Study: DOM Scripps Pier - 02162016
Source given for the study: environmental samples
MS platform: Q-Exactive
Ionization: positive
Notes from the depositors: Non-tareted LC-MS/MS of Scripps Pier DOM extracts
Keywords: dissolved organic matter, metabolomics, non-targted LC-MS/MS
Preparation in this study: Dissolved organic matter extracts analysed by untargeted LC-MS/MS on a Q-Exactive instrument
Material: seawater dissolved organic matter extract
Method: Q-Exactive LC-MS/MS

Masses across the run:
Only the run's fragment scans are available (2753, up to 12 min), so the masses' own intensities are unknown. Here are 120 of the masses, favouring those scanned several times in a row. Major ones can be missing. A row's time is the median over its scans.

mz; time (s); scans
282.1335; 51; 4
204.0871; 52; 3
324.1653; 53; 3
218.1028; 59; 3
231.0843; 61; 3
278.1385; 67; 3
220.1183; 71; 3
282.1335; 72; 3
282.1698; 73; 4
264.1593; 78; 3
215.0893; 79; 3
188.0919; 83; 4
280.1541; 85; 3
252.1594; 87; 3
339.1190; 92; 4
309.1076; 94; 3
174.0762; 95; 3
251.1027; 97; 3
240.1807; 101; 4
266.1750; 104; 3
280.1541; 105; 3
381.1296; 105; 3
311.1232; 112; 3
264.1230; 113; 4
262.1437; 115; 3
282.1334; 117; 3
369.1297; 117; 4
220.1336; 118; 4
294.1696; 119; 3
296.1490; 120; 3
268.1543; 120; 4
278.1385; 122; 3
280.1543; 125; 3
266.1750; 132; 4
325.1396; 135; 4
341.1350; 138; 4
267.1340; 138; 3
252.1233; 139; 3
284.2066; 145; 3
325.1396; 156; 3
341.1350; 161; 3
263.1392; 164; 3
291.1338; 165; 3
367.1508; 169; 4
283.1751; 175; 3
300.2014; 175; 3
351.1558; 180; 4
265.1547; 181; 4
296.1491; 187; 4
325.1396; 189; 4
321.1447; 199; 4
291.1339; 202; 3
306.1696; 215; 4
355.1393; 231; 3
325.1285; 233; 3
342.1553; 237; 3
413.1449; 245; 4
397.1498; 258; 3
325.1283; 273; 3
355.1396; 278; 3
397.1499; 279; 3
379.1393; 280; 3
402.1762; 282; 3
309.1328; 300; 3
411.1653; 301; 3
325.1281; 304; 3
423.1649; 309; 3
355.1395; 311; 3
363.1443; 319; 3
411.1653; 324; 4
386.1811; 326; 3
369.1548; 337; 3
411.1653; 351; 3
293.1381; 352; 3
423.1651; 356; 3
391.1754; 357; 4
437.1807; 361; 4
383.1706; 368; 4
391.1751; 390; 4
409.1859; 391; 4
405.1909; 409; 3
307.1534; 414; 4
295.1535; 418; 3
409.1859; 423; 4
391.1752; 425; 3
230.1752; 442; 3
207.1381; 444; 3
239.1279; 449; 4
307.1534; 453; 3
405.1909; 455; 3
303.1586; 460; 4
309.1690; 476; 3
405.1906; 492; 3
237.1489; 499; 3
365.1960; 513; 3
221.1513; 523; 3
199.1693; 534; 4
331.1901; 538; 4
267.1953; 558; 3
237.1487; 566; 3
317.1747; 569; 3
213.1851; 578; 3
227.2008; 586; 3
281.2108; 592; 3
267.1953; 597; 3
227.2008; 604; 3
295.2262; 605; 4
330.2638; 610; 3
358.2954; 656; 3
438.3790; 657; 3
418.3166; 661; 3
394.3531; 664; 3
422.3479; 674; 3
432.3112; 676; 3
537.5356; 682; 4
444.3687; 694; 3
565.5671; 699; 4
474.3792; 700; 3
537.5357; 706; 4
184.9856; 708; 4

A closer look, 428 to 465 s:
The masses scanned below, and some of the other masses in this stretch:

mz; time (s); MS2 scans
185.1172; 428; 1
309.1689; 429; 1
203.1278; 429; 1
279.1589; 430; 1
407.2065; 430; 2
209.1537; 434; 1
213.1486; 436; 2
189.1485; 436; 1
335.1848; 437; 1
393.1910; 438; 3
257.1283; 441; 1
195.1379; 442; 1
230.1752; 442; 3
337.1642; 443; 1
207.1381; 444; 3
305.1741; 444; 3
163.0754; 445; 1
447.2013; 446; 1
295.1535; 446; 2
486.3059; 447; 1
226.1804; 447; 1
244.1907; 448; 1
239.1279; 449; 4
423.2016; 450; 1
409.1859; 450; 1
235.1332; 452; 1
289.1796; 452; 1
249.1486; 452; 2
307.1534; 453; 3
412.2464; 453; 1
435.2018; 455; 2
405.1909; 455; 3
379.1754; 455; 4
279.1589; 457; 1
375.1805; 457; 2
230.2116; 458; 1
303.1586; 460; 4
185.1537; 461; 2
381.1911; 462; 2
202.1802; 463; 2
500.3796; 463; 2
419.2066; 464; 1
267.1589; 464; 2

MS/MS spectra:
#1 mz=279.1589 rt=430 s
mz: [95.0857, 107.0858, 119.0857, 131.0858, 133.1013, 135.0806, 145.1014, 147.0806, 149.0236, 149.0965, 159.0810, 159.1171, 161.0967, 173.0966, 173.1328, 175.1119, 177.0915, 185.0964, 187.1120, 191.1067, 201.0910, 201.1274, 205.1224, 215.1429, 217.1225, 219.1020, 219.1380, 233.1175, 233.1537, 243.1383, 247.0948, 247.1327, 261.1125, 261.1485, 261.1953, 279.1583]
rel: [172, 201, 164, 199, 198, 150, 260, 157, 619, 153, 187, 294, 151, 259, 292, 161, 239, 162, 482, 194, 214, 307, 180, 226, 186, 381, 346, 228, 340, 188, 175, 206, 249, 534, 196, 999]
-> The ion is C16H23O4+. Confidence 0.99.
Fragment ions: 279.1583 = C16H23O4+ (precursor); 261.1485 = C16H21O3+ (loss of H2O); 247.1327 = C15H19O3+ (loss of CH4O); 243.1383 = C16H19O2+ (loss of 2 H2O); 233.1537 = C15H21O2+ (loss of CH2O2); 233.1175 = C14H17O3+ (loss of C2H6O); 219.1380 = C14H19O2+ (loss of C2H4O2); 219.1020 = C13H15O3+ (loss of C3H8O); 217.1225 = C14H17O2+ (loss of C2H6O2); 215.1429 = C15H19O+ (loss of CH2O2 + H2O); 205.1224 = C13H17O2+ (loss of C3H6O2); 201.1274 = C14H17O+ (loss of C2H6O3); 201.0910 = C13H13O2+; 191.1067 = C12H15O2+ (loss of C4H8O2); 187.1120 = C13H15O+ (loss of C3H8O3); 185.0964 = C13H13O+; 177.0915 = C11H13O2+; 175.1119 = C12H15O+; 173.1328 = C13H17+; 173.0966 = C12H13O+; 161.0967 = C11H13O+; 159.1171 = C12H15+; 159.0810 = C11H11O+; 149.0965 = C10H13O+; 149.0236 = C8H5O3+; 147.0806 = C10H11O+; 145.1014 = C11H13+; 135.0806 = C9H11O+; 133.1013 = C10H13+; 131.0858 = C10H11+; 119.0857 = C9H11+; 107.0858 = C8H11+; 95.0857 = C7H11+

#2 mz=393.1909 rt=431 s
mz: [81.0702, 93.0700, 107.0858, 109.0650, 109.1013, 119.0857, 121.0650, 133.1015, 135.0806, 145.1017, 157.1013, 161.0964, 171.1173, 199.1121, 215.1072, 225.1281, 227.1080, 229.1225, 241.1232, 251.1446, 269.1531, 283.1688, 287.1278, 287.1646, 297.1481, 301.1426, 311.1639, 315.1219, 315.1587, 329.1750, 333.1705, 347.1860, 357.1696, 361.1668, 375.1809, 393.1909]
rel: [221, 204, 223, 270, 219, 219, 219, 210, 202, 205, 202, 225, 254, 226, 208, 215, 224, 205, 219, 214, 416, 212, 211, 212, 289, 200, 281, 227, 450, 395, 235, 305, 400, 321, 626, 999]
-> Ion C21H29O7+, likely [M+H]+ of C21H28O7; structure open. Confidence 0.87.
Fragment ions: 393.1909 = C21H29O7+ (precursor); 375.1809 = C21H27O6+ (loss of H2O); 357.1696 = C21H25O5+ (loss of 2 H2O); 347.1860 = C20H27O5+ (loss of CH2O2); 333.1705 = C19H25O5+ (loss of C2H4O2); 329.1750 = C20H25O4+ (loss of CH2O2 + H2O); 315.1587 = C19H23O4+ (loss of C2H6O3); 315.1219 = C18H19O5+; 311.1639 = C20H23O3+; 301.1426 = C18H21O4+ (loss of C3H8O3); 297.1481 = C19H21O3+; 287.1646 = C18H23O3+; 287.1278 = C17H19O4+; 283.1688 = C19H23O2+; 269.1531 = C18H21O2+; 241.1232 = C16H17O2+; 229.1225 = C15H17O2+; 225.1281 = C16H17O+; 215.1072 = C14H15O2+; 199.1121 = C14H15O+; 171.1173 = C13H15+; 161.0964 = C11H13O+; 157.1013 = C12H13+; 145.1017 = C11H13+; 135.0806 = C9H11O+; 133.1015 = C10H13+; 121.0650 = C8H9O+; 119.0857 = C9H11+; 109.1013 = C8H13+; 109.0650 = C7H9O+; 107.0858 = C8H11+; 93.0700 = C7H9+; 81.0702 = C6H9+

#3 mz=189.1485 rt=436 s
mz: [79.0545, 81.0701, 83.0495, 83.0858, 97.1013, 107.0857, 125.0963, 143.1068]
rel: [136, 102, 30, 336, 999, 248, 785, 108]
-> Ion C10H21O3+, likely [M+H]+ of C10H20O3; structure open. Confidence 0.99.
Fragment ions: 143.1068 = C8H15O2+ (loss of C2H6O); 125.0963 = C8H13O+; 107.0857 = C8H11+; 97.1013 = C7H13+ (loss of C3H8O3); 83.0858 = C6H11+; 81.0701 = C6H9+; 79.0545 = C6H7+

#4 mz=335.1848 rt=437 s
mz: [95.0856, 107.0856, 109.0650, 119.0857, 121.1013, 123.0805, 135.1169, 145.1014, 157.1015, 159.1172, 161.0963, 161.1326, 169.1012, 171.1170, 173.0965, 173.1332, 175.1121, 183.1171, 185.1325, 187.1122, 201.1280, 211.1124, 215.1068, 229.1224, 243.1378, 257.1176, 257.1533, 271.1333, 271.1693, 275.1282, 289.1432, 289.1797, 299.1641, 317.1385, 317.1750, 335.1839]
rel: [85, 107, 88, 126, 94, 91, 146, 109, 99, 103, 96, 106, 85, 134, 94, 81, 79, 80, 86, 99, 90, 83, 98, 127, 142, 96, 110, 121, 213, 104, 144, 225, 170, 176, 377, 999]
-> The ion is C19H27O5+. Confidence 1.00.
Fragment ions: 335.1839 = C19H27O5+ (precursor); 317.1750 = C19H25O4+ (loss of H2O); 299.1641 = C19H23O3+ (loss of 2 H2O); 289.1797 = C18H25O3+ (loss of CH2O2); 289.1432 = C17H21O4+ (loss of C2H6O); 275.1282 = C16H19O4+ (loss of C3H8O); 271.1693 = C18H23O2+ (loss of CH2O2 + H2O); 271.1333 = C17H19O3+; 257.1533 = C17H21O2+ (loss of C2H6O3); 257.1176 = C16H17O3+; 243.1378 = C16H19O2+ (loss of C3H8O3); 229.1224 = C15H17O2+; 215.1068 = C14H15O2+; 201.1280 = C14H17O+; 187.1122 = C13H15O+; 185.1325 = C14H17+; 183.1171 = C14H15+; 175.1121 = C12H15O+; 173.1332 = C13H17+; 173.0965 = C12H13O+; 171.1170 = C13H15+; 169.1012 = C13H13+; 161.1326 = C12H17+; 161.0963 = C11H13O+; 159.1172 = C12H15+; 157.1015 = C12H13+; 145.1014 = C11H13+; 135.1169 = C10H15+; 123.0805 = C8H11O+; 121.1013 = C9H13+; 119.0857 = C9H11+; 109.0650 = C7H9O+; 107.0856 = C8H11+; 95.0856 = C7H11+

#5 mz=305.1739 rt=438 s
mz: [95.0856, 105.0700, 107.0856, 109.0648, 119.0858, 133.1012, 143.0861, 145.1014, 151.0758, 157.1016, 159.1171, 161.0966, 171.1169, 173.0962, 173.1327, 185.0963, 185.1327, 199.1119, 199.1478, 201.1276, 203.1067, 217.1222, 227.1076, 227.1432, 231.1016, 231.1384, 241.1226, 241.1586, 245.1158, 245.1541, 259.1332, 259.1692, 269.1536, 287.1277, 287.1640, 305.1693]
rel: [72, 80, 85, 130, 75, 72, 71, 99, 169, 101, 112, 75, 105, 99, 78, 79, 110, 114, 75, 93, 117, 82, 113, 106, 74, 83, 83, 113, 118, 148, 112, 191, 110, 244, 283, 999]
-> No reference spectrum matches. Formula: undetermined. Mass differences fit H2O to 287.1640, CH2O2 to 259.1692, C2H4O2 to 245.1541, CH2O2 + H2O to 241.1586. Small ions: 173.1327 C13H17+, 171.1169 C13H15+, 159.1171 C12H15+, 157.1016 C12H13+, 151.0758 C9H11O2+, 145.1014 C11H13+, 143.0861 C11H11+, 133.1012 C10H13+, 119.0858 C9H11+, 109.0648 C7H9O+, 107.0856 C8H11+, 105.0700 C8H9+, 95.0856 C7H11+.

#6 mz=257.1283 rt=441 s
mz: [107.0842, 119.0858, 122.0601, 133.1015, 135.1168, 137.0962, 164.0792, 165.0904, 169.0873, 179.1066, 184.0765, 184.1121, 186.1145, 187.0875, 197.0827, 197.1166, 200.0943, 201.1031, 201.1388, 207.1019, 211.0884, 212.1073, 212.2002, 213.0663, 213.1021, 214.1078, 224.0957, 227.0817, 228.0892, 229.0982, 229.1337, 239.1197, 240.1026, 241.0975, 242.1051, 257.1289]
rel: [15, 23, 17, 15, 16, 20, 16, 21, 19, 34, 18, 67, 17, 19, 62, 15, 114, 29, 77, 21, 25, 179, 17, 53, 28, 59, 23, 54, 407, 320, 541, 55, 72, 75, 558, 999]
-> The ion is C15H17N2O2+. Confidence 1.00.
Fragment ions: 257.1289 = C15H17N2O2+ (precursor); 242.1051 = C14H14N2O2+•; 241.0975 = C14H13N2O2+ (loss of CH4); 240.1026 = C15H14NO2+ (loss of NH3); 229.1337 = C14H17N2O+ (loss of CO); 229.0982 = C13H13N2O2+ (loss of C2H4); 228.0892 = C13H12N2O2+•; 227.0817 = C13H11N2O2+ (loss of C2H6); 213.1021 = C13H13N2O+ (loss of C2H4O); 213.0663 = C12H9N2O2+ (loss of C3H8); 212.1073 = C14H14NO+ (loss of CH3NO); 201.1388 = C13H17N2+ (loss of C2O2); 201.1031 = C12H13N2O+ (loss of C3H4O); 200.0943 = C12H12N2O+•; 184.1121 = C13H14N+ (loss of C2H3NO2); 179.1066 = C11H15O2+ (loss of C4H2N2); 119.0858 = C9H11+

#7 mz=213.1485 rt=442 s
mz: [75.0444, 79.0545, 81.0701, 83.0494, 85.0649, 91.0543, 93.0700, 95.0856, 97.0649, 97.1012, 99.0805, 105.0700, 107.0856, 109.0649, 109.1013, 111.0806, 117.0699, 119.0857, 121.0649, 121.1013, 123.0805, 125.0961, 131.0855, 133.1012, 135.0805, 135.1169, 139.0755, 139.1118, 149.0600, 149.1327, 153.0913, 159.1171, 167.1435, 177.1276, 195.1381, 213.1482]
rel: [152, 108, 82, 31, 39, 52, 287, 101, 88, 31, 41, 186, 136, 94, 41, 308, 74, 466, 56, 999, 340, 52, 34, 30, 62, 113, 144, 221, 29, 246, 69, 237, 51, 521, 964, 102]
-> The ion is C12H21O3+. Confidence 1.00.
Fragment ions: 213.1482 = C12H21O3+ (precursor); 195.1381 = C12H19O2+ (loss of H2O); 177.1276 = C12H17O+ (loss of 2 H2O); 167.1435 = C11H19O+ (loss of CH2O2); 159.1171 = C12H15+ (loss of 3 H2O); 153.0913 = C9H13O2+ (loss of C3H8O); 149.1327 = C11H17+ (loss of CH2O2 + H2O); 139.1118 = C9H15O+ (loss of C3H6O2); 139.0755 = C8H11O2+ (loss of C4H10O); 135.1169 = C10H15+ (loss of C2H6O3); 135.0805 = C9H11O+; 125.0961 = C8H13O+ (loss of C4H8O2); 123.0805 = C8H11O+ (loss of C4H10O2); 121.1013 = C9H13+ (loss of C3H8O3); 119.0857 = C9H11+; 117.0699 = C9H9+; 111.0806 = C7H11O+; 109.1013 = C8H13+; 109.0649 = C7H9O+; 107.0856 = C8H11+; 105.0700 = C8H9+; 99.0805 = C6H11O+; 97.0649 = C6H9O+; 95.0856 = C7H11+; 93.0700 = C7H9+; 91.0543 = C7H7+; 81.0701 = C6H9+; 79.0545 = C6H7+; 75.0444 = C3H7O2+

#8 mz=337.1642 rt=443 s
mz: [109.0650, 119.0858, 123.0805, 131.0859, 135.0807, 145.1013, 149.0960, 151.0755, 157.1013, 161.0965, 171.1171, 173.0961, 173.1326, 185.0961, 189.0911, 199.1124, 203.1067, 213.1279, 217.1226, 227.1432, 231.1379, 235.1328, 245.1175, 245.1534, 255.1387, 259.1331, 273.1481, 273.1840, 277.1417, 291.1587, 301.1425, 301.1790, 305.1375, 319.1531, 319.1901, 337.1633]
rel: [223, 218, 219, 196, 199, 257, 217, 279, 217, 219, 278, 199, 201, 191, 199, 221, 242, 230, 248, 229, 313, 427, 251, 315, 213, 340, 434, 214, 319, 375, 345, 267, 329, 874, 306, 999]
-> The ion is C18H25O6+. Confidence 1.00.
Fragment ions: 337.1633 = C18H25O6+ (precursor); 305.1375 = C17H21O5+ (loss of CH4O); 291.1587 = C17H23O4+ (loss of CH2O2); 273.1481 = C17H21O3+ (loss of CH2O2 + H2O); 259.1331 = C16H19O3+ (loss of C2H6O3); 255.1387 = C17H19O2+; 245.1534 = C16H21O2+ (loss of C2H4O4); 245.1175 = C15H17O3+ (loss of C3H8O3); 235.1328 = C14H19O3+; 231.1379 = C15H19O2+; 227.1432 = C16H19O+; 217.1226 = C14H17O2+; 213.1279 = C15H17O+; 203.1067 = C13H15O2+; 199.1124 = C14H15O+; 189.0911 = C12H13O2+; 185.0961 = C13H13O+; 173.1326 = C13H17+; 173.0961 = C12H13O+; 171.1171 = C13H15+; 161.0965 = C11H13O+; 157.1013 = C12H13+; 151.0755 = C9H11O2+; 149.0960 = C10H13O+; 145.1013 = C11H13+; 135.0807 = C9H11O+; 131.0859 = C10H11+; 123.0805 = C8H11O+; 119.0858 = C9H11+; 109.0650 = C7H9O+

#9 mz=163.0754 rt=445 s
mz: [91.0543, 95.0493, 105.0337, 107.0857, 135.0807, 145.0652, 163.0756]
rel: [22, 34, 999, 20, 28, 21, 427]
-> The ion is C10H11O2+. Confidence 1.00.
Fragment ions: 163.0756 = C10H11O2+ (precursor); 105.0337 = C7H5O+ (loss of C3H6O)

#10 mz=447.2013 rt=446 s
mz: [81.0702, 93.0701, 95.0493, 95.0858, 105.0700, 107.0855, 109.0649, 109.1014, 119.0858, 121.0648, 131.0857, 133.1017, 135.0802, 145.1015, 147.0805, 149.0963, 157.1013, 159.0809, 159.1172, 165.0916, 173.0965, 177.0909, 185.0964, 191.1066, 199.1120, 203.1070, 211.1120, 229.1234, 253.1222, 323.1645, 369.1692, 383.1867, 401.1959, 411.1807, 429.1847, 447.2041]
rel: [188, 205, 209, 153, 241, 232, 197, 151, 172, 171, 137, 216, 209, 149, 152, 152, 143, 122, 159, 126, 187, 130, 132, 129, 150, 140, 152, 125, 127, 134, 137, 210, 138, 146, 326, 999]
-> Tentative composition C24H31O8+. Confidence 0.90.
Fragment ions: 447.2041 = C24H31O8+ (precursor); 411.1807 = C24H27O6+ (loss of 2 H2O); 401.1959 = C23H29O6+ (loss of CH2O2); 383.1867 = C23H27O5+ (loss of CH2O2 + H2O); 369.1692 = C22H25O5+ (loss of C2H6O3); 323.1645 = C21H23O3+; 253.1222 = C17H17O2+; 229.1234 = C15H17O2+; 211.1120 = C15H15O+; 203.1070 = C13H15O2+; 199.1120 = C14H15O+; 191.1066 = C12H15O2+; 185.0964 = C13H13O+; 177.0909 = C11H13O2+; 173.0965 = C12H13O+; 165.0916 = C10H13O2+; 159.1172 = C12H15+; 159.0809 = C11H11O+; 157.1013 = C12H13+; 149.0963 = C10H13O+; 147.0805 = C10H11O+; 145.1015 = C11H13+; 135.0802 = C9H11O+; 133.1017 = C10H13+; 131.0857 = C10H11+; 121.0648 = C8H9O+; 119.0858 = C9H11+; 109.1014 = C8H13+; 109.0649 = C7H9O+; 107.0855 = C8H11+; 105.0700 = C8H9+; 95.0858 = C7H11+; 95.0493 = C6H7O+; 93.0701 = C7H9+; 81.0702 = C6H9+

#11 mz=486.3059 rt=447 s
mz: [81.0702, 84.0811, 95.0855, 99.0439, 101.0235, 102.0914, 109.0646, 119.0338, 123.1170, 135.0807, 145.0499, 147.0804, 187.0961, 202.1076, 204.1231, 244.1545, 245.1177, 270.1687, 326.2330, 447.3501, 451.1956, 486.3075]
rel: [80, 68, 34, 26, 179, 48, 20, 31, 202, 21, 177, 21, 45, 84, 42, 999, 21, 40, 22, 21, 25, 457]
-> Tentative composition C25H44NO8+. Confidence 0.73.
Fragment ions: 486.3075 = C25H44NO8+ (precursor); 244.1545 = C12H22NO4+; 204.1231 = C9H18NO4+; 202.1076 = C9H16NO4+; 187.0961 = C9H15O4+; 145.0499 = C6H9O4+; 123.1170 = C9H15+; 102.0914 = C5H12NO+; 101.0235 = C4H5O3+; 84.0811 = C5H10N+; 81.0702 = C6H9+
Structure candidates for C25H43NO8 [M+H]+, most likely first: CC(C)OC(=O)CCC(=O)OCCN1C(C)(C)CC(OC(=O)CCC(=O)OC(C)C)CC1(C)C (in silico): 0.11; none of these: 0.89

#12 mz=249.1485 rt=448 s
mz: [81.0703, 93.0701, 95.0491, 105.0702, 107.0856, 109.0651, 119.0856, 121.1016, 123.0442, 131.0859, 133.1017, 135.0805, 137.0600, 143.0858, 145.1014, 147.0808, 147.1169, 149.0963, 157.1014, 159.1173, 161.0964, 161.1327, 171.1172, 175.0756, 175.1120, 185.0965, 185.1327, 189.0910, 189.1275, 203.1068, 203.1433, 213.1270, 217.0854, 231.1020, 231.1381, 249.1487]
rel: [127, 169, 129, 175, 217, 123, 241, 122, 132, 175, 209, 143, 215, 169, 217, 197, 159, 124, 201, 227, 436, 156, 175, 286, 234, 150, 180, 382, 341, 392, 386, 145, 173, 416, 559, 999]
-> The ion is C15H21O3+. Confidence 1.00.
Fragment ions: 249.1487 = C15H21O3+ (precursor); 231.1381 = C15H19O2+ (loss of H2O); 213.1270 = C15H17O+ (loss of 2 H2O); 203.1433 = C14H19O+ (loss of CH2O2); 203.1068 = C13H15O2+ (loss of C2H6O); 189.1275 = C13H17O+ (loss of C2H4O2); 189.0910 = C12H13O2+ (loss of C3H8O); 185.1327 = C14H17+ (loss of CH2O2 + H2O); 185.0965 = C13H13O+; 175.1120 = C12H15O+ (loss of C3H6O2); 175.0756 = C11H11O2+ (loss of C4H10O); 171.1172 = C13H15+ (loss of C2H6O3); 161.1327 = C12H17+ (loss of C3H4O3); 161.0964 = C11H13O+ (loss of C4H8O2); 159.1173 = C12H15+ (loss of C3H6O3); 157.1014 = C12H13+ (loss of C3H8O3); 149.0963 = C10H13O+; 147.1169 = C11H15+; 147.0808 = C10H11O+; 145.1014 = C11H13+; 143.0858 = C11H11+; 137.0600 = C8H9O2+; 135.0805 = C9H11O+; 133.1017 = C10H13+; 131.0859 = C10H11+; 123.0442 = C7H7O2+; 121.1016 = C9H13+; 119.0856 = C9H11+; 109.0651 = C7H9O+; 107.0856 = C8H11+; 105.0702 = C8H9+; 95.0491 = C6H7O+; 93.0701 = C7H9+; 81.0703 = C6H9+

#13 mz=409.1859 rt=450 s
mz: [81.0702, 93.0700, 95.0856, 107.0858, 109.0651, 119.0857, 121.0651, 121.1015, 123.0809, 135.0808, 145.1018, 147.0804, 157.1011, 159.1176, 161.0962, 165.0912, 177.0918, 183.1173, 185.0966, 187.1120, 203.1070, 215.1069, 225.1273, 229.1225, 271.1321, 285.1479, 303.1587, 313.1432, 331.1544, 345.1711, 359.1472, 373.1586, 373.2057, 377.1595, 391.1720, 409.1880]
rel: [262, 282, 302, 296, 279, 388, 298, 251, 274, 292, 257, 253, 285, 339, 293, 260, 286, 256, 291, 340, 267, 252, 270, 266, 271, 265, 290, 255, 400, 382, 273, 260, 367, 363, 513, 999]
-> Tentative composition C21H29O8+. Confidence 0.82.
Fragment ions: 409.1880 = C21H29O8+ (precursor); 377.1595 = C20H25O7+ (loss of CH4O); 345.1711 = C20H25O5+ (loss of CH2O2 + H2O); 331.1544 = C19H23O5+ (loss of C2H6O3); 313.1432 = C19H21O4+; 303.1587 = C18H23O4+; 285.1479 = C18H21O3+; 271.1321 = C17H19O3+; 229.1225 = C15H17O2+; 225.1273 = C16H17O+; 215.1069 = C14H15O2+; 203.1070 = C13H15O2+; 187.1120 = C13H15O+; 185.0966 = C13H13O+; 183.1173 = C14H15+; 177.0918 = C11H13O2+; 165.0912 = C10H13O2+; 161.0962 = C11H13O+; 159.1176 = C12H15+; 157.1011 = C12H13+; 147.0804 = C10H11O+; 145.1018 = C11H13+; 135.0808 = C9H11O+; 123.0809 = C8H11O+; 121.1015 = C9H13+; 121.0651 = C8H9O+; 119.0857 = C9H11+; 109.0651 = C7H9O+; 107.0858 = C8H11+; 95.0856 = C7H11+; 93.0700 = C7H9+; 81.0702 = C6H9+

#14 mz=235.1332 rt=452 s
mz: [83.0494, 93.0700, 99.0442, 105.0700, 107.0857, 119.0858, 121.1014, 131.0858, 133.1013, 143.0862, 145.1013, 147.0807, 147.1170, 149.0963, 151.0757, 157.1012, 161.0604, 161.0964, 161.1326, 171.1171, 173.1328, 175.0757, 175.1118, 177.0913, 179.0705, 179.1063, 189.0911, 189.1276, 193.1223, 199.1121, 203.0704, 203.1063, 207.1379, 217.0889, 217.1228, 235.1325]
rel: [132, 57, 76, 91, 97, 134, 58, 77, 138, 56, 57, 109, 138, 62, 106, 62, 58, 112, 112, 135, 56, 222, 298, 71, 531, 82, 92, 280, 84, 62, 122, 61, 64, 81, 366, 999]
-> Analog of Terrecyclic Acid (C=C1C(=O)CC2C3CCC(C(=O)O)C12CC3(C)C); mass difference -14.0157, -CH2. That gives C14H18O3 ([M+H]+). The scaffold is a hypothesis.
Fragment ions: 235.1325 = C14H19O3+ (precursor); 217.1228 = C14H17O2+ (loss of H2O); 207.1379 = C13H19O2+ (loss of CO); 199.1121 = C14H15O+ (loss of 2 H2O); 193.1223 = C12H17O2+ (loss of C2H2O); 189.1276 = C13H17O+ (loss of CH2O2); 179.0705 = C10H11O3+ (loss of C4H8); 177.0913 = C11H13O2+ (loss of C3H6O); 175.1118 = C12H15O+ (loss of C2H4O2); 175.0757 = C11H11O2+ (loss of C3H8O); 173.1328 = C13H17+ (loss of CH2O3); 171.1171 = C13H15+ (loss of CH2O2 + H2O); 161.1326 = C12H17+ (loss of C2H2O3); 161.0964 = C11H13O+ (loss of C3H6O2); 161.0604 = C10H9O2+ (loss of C4H10O); 157.1012 = C12H13+ (loss of C2H6O3); 151.0757 = C9H11O2+ (loss of C5H8O); 147.1170 = C11H15+ (loss of C3H4O3); 147.0807 = C10H11O+ (loss of C4H8O2); 145.1013 = C11H13+ (loss of C3H6O3); 143.0862 = C11H11+ (loss of C3H8O3); 133.1013 = C10H13+; 131.0858 = C10H11+; 121.1014 = C9H13+; 119.0858 = C9H11+; 107.0857 = C8H11+; 105.0700 = C8H9+; 93.0700 = C7H9+

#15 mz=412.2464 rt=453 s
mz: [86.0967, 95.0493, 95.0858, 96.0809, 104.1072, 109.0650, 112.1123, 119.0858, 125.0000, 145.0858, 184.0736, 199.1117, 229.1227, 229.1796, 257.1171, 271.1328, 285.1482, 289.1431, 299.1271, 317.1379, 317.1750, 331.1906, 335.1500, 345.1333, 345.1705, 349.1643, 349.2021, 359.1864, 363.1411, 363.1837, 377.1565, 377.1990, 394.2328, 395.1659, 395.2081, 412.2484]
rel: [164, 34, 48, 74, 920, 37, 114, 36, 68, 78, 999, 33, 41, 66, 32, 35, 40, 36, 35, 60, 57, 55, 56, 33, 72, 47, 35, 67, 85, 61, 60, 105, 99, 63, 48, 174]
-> Lipid: LPC 10:0 (C18H38NO7P, [M+H]+).
Fragment ions: 412.2484 = C18H39NO7P+ (precursor); 229.1796 = C13H25O3+; 184.0736 = C5H15NO4P+; 145.0858 = C7H13O3+; 125.0000 = C2H6O4P+; 112.1123 = C7H14N+; 104.1072 = C5H14NO+; 96.0809 = C6H10N+; 95.0858 = C7H11+; 86.0967 = C5H12N+

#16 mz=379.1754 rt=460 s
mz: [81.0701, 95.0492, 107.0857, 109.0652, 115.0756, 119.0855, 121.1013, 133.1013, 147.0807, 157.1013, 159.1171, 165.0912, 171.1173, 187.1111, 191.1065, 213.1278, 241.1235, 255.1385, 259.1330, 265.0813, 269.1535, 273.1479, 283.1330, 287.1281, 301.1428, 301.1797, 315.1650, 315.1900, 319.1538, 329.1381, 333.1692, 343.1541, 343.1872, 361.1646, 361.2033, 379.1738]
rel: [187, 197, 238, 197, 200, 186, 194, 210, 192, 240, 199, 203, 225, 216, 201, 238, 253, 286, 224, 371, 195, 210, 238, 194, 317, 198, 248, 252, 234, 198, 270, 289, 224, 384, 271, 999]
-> Ion C20H27O7+, likely [M+H]+ of C20H26O7; structure open. Confidence 0.84.
Fragment ions: 379.1738 = C20H27O7+ (precursor); 361.1646 = C20H25O6+ (loss of H2O); 343.1541 = C20H23O5+ (loss of 2 H2O); 333.1692 = C19H25O5+ (loss of CH2O2); 329.1381 = C19H21O5+; 319.1538 = C18H23O5+ (loss of C2H4O2); 301.1797 = C19H25O3+ (loss of CH2O4); 301.1428 = C18H21O4+ (loss of C2H6O3); 287.1281 = C17H19O4+ (loss of C3H8O3); 283.1330 = C18H19O3+; 273.1479 = C17H21O3+; 269.1535 = C18H21O2+; 259.1330 = C16H19O3+; 255.1385 = C17H19O2+; 241.1235 = C16H17O2+; 213.1278 = C15H17O+; 191.1065 = C12H15O2+; 187.1111 = C13H15O+; 171.1173 = C13H15+; 165.0912 = C10H13O2+; 159.1171 = C12H15+; 157.1013 = C12H13+; 147.0807 = C10H11O+; 133.1013 = C10H13+; 121.1013 = C9H13+; 119.0855 = C9H11+; 115.0756 = C6H11O2+; 109.0652 = C7H9O+; 107.0857 = C8H11+; 95.0492 = C6H7O+; 81.0701 = C6H9+

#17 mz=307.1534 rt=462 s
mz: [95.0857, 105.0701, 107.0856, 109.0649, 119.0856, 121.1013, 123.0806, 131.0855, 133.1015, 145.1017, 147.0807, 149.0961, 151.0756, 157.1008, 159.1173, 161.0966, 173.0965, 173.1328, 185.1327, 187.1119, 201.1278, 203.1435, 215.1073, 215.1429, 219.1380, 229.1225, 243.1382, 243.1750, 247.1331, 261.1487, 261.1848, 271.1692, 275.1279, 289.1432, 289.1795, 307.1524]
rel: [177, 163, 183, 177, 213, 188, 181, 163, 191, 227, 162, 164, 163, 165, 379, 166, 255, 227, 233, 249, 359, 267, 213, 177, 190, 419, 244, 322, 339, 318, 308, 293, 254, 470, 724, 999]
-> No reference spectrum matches. Formula: undetermined. Mass differences fit H2O to 289.1432, CH4O to 275.1279, CH2O2 to 261.1487, C2H4O2 to 247.1331. Small ions: 173.1328 C13H17+, 159.1173 C12H15+, 157.1008 C12H13+, 149.0961 C10H13O+, 145.1017 C11H13+, 133.1015 C10H13+, 131.0855 C10H11+, 123.0806 C8H11O+, 121.1013 C9H13+, 119.0856 C9H11+, 109.0649 C7H9O+, 107.0856 C8H11+, 105.0701 C8H9+, 95.0857 C7H11+.

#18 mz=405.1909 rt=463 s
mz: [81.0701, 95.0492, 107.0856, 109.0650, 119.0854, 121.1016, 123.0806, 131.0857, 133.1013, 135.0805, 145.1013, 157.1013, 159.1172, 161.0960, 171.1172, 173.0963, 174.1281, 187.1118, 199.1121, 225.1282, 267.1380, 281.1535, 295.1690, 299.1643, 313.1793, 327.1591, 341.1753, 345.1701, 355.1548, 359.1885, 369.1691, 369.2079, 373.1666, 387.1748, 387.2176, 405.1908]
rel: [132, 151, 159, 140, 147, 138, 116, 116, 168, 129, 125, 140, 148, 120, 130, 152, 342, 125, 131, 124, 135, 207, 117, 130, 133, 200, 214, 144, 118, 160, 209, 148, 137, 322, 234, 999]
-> Tentative composition C22H29O7+. Confidence 0.59.
Fragment ions: 405.1908 = C22H29O7+ (precursor); 373.1666 = C21H25O6+ (loss of CH4O); 369.1691 = C22H25O5+ (loss of 2 H2O); 355.1548 = C21H23O5+; 345.1701 = C20H25O5+ (loss of C2H4O2); 341.1753 = C21H25O4+ (loss of CH2O2 + H2O); 327.1591 = C20H23O4+ (loss of C2H6O3); 313.1793 = C20H25O3+ (loss of C2H4O4); 299.1643 = C19H23O3+; 295.1690 = C20H23O2+; 281.1535 = C19H21O2+; 267.1380 = C18H19O2+; 225.1282 = C16H17O+; 199.1121 = C14H15O+; 187.1118 = C13H15O+; 173.0963 = C12H13O+; 171.1172 = C13H15+; 161.0960 = C11H13O+; 159.1172 = C12H15+; 157.1013 = C12H13+; 145.1013 = C11H13+; 135.0805 = C9H11O+; 133.1013 = C10H13+; 131.0857 = C10H11+; 123.0806 = C8H11O+; 121.1016 = C9H13+; 119.0854 = C9H11+; 109.0650 = C7H9O+; 107.0856 = C8H11+; 95.0492 = C6H7O+; 81.0701 = C6H9+

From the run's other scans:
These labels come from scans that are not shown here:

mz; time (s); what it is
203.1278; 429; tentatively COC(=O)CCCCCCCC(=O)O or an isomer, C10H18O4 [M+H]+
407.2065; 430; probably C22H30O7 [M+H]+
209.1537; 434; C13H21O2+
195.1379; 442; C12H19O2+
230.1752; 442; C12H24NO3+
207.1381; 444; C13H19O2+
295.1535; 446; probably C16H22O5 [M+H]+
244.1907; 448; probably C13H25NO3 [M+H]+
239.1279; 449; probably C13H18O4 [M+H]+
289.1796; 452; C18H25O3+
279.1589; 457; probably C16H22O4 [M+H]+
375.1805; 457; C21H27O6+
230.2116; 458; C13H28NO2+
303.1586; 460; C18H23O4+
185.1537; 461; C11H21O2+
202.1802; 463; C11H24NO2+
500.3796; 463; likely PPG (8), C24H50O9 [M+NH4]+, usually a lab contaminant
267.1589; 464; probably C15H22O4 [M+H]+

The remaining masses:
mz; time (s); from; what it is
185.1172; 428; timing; probably [M+H-H2O]+ of the molecule that gives 203.1278 (tentatively COC(=O)CCCCCCCC(=O)O or an isomer)
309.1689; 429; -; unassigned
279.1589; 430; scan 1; C16H23O4+
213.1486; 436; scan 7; C12H21O3+
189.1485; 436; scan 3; probably C10H20O3 [M+H]+
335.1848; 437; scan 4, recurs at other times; C19H27O5+ (perhaps background, or a peak's tail)
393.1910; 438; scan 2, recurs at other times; probably C21H28O7 [M+H]+ (perhaps background, or a peak's tail)
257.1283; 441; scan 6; C15H17N2O2+
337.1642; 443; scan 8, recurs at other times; C18H25O6+ (perhaps background, or a peak's tail)
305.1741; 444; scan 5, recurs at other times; unassigned (perhaps background, or a peak's tail)
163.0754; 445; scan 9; C10H11O2+
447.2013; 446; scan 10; tentatively C24H31O8+
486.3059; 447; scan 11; tentatively C25H44NO8+
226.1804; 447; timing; probably [M+H-H2O]+ of the molecule that gives 244.1907 (C13H25NO3)
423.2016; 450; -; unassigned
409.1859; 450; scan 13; tentatively C21H29O8+
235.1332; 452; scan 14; probably C14H18O3 [M+H]+
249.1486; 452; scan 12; C15H21O3+
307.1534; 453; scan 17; unassigned
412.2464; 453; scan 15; LPC 10:0, C18H38NO7P [M+H]+
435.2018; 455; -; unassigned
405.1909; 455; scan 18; tentatively C22H29O7+
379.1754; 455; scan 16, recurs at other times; probably C20H26O7 [M+H]+ (perhaps background, or a peak's tail)
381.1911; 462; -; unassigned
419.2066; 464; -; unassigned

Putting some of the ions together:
- At 429 s, 2 masses probably come from one molecule, tentatively COC(=O)CCCCCCCC(=O)O or an isomer (C10H18O4): 203.1278 [M+H]+ and 185.1172 [M+H-H2O]+.
- At 448 s, 2 masses probably come from one molecule, C13H25NO3: 244.1907 [M+H]+ and 226.1804 [M+H-H2O]+.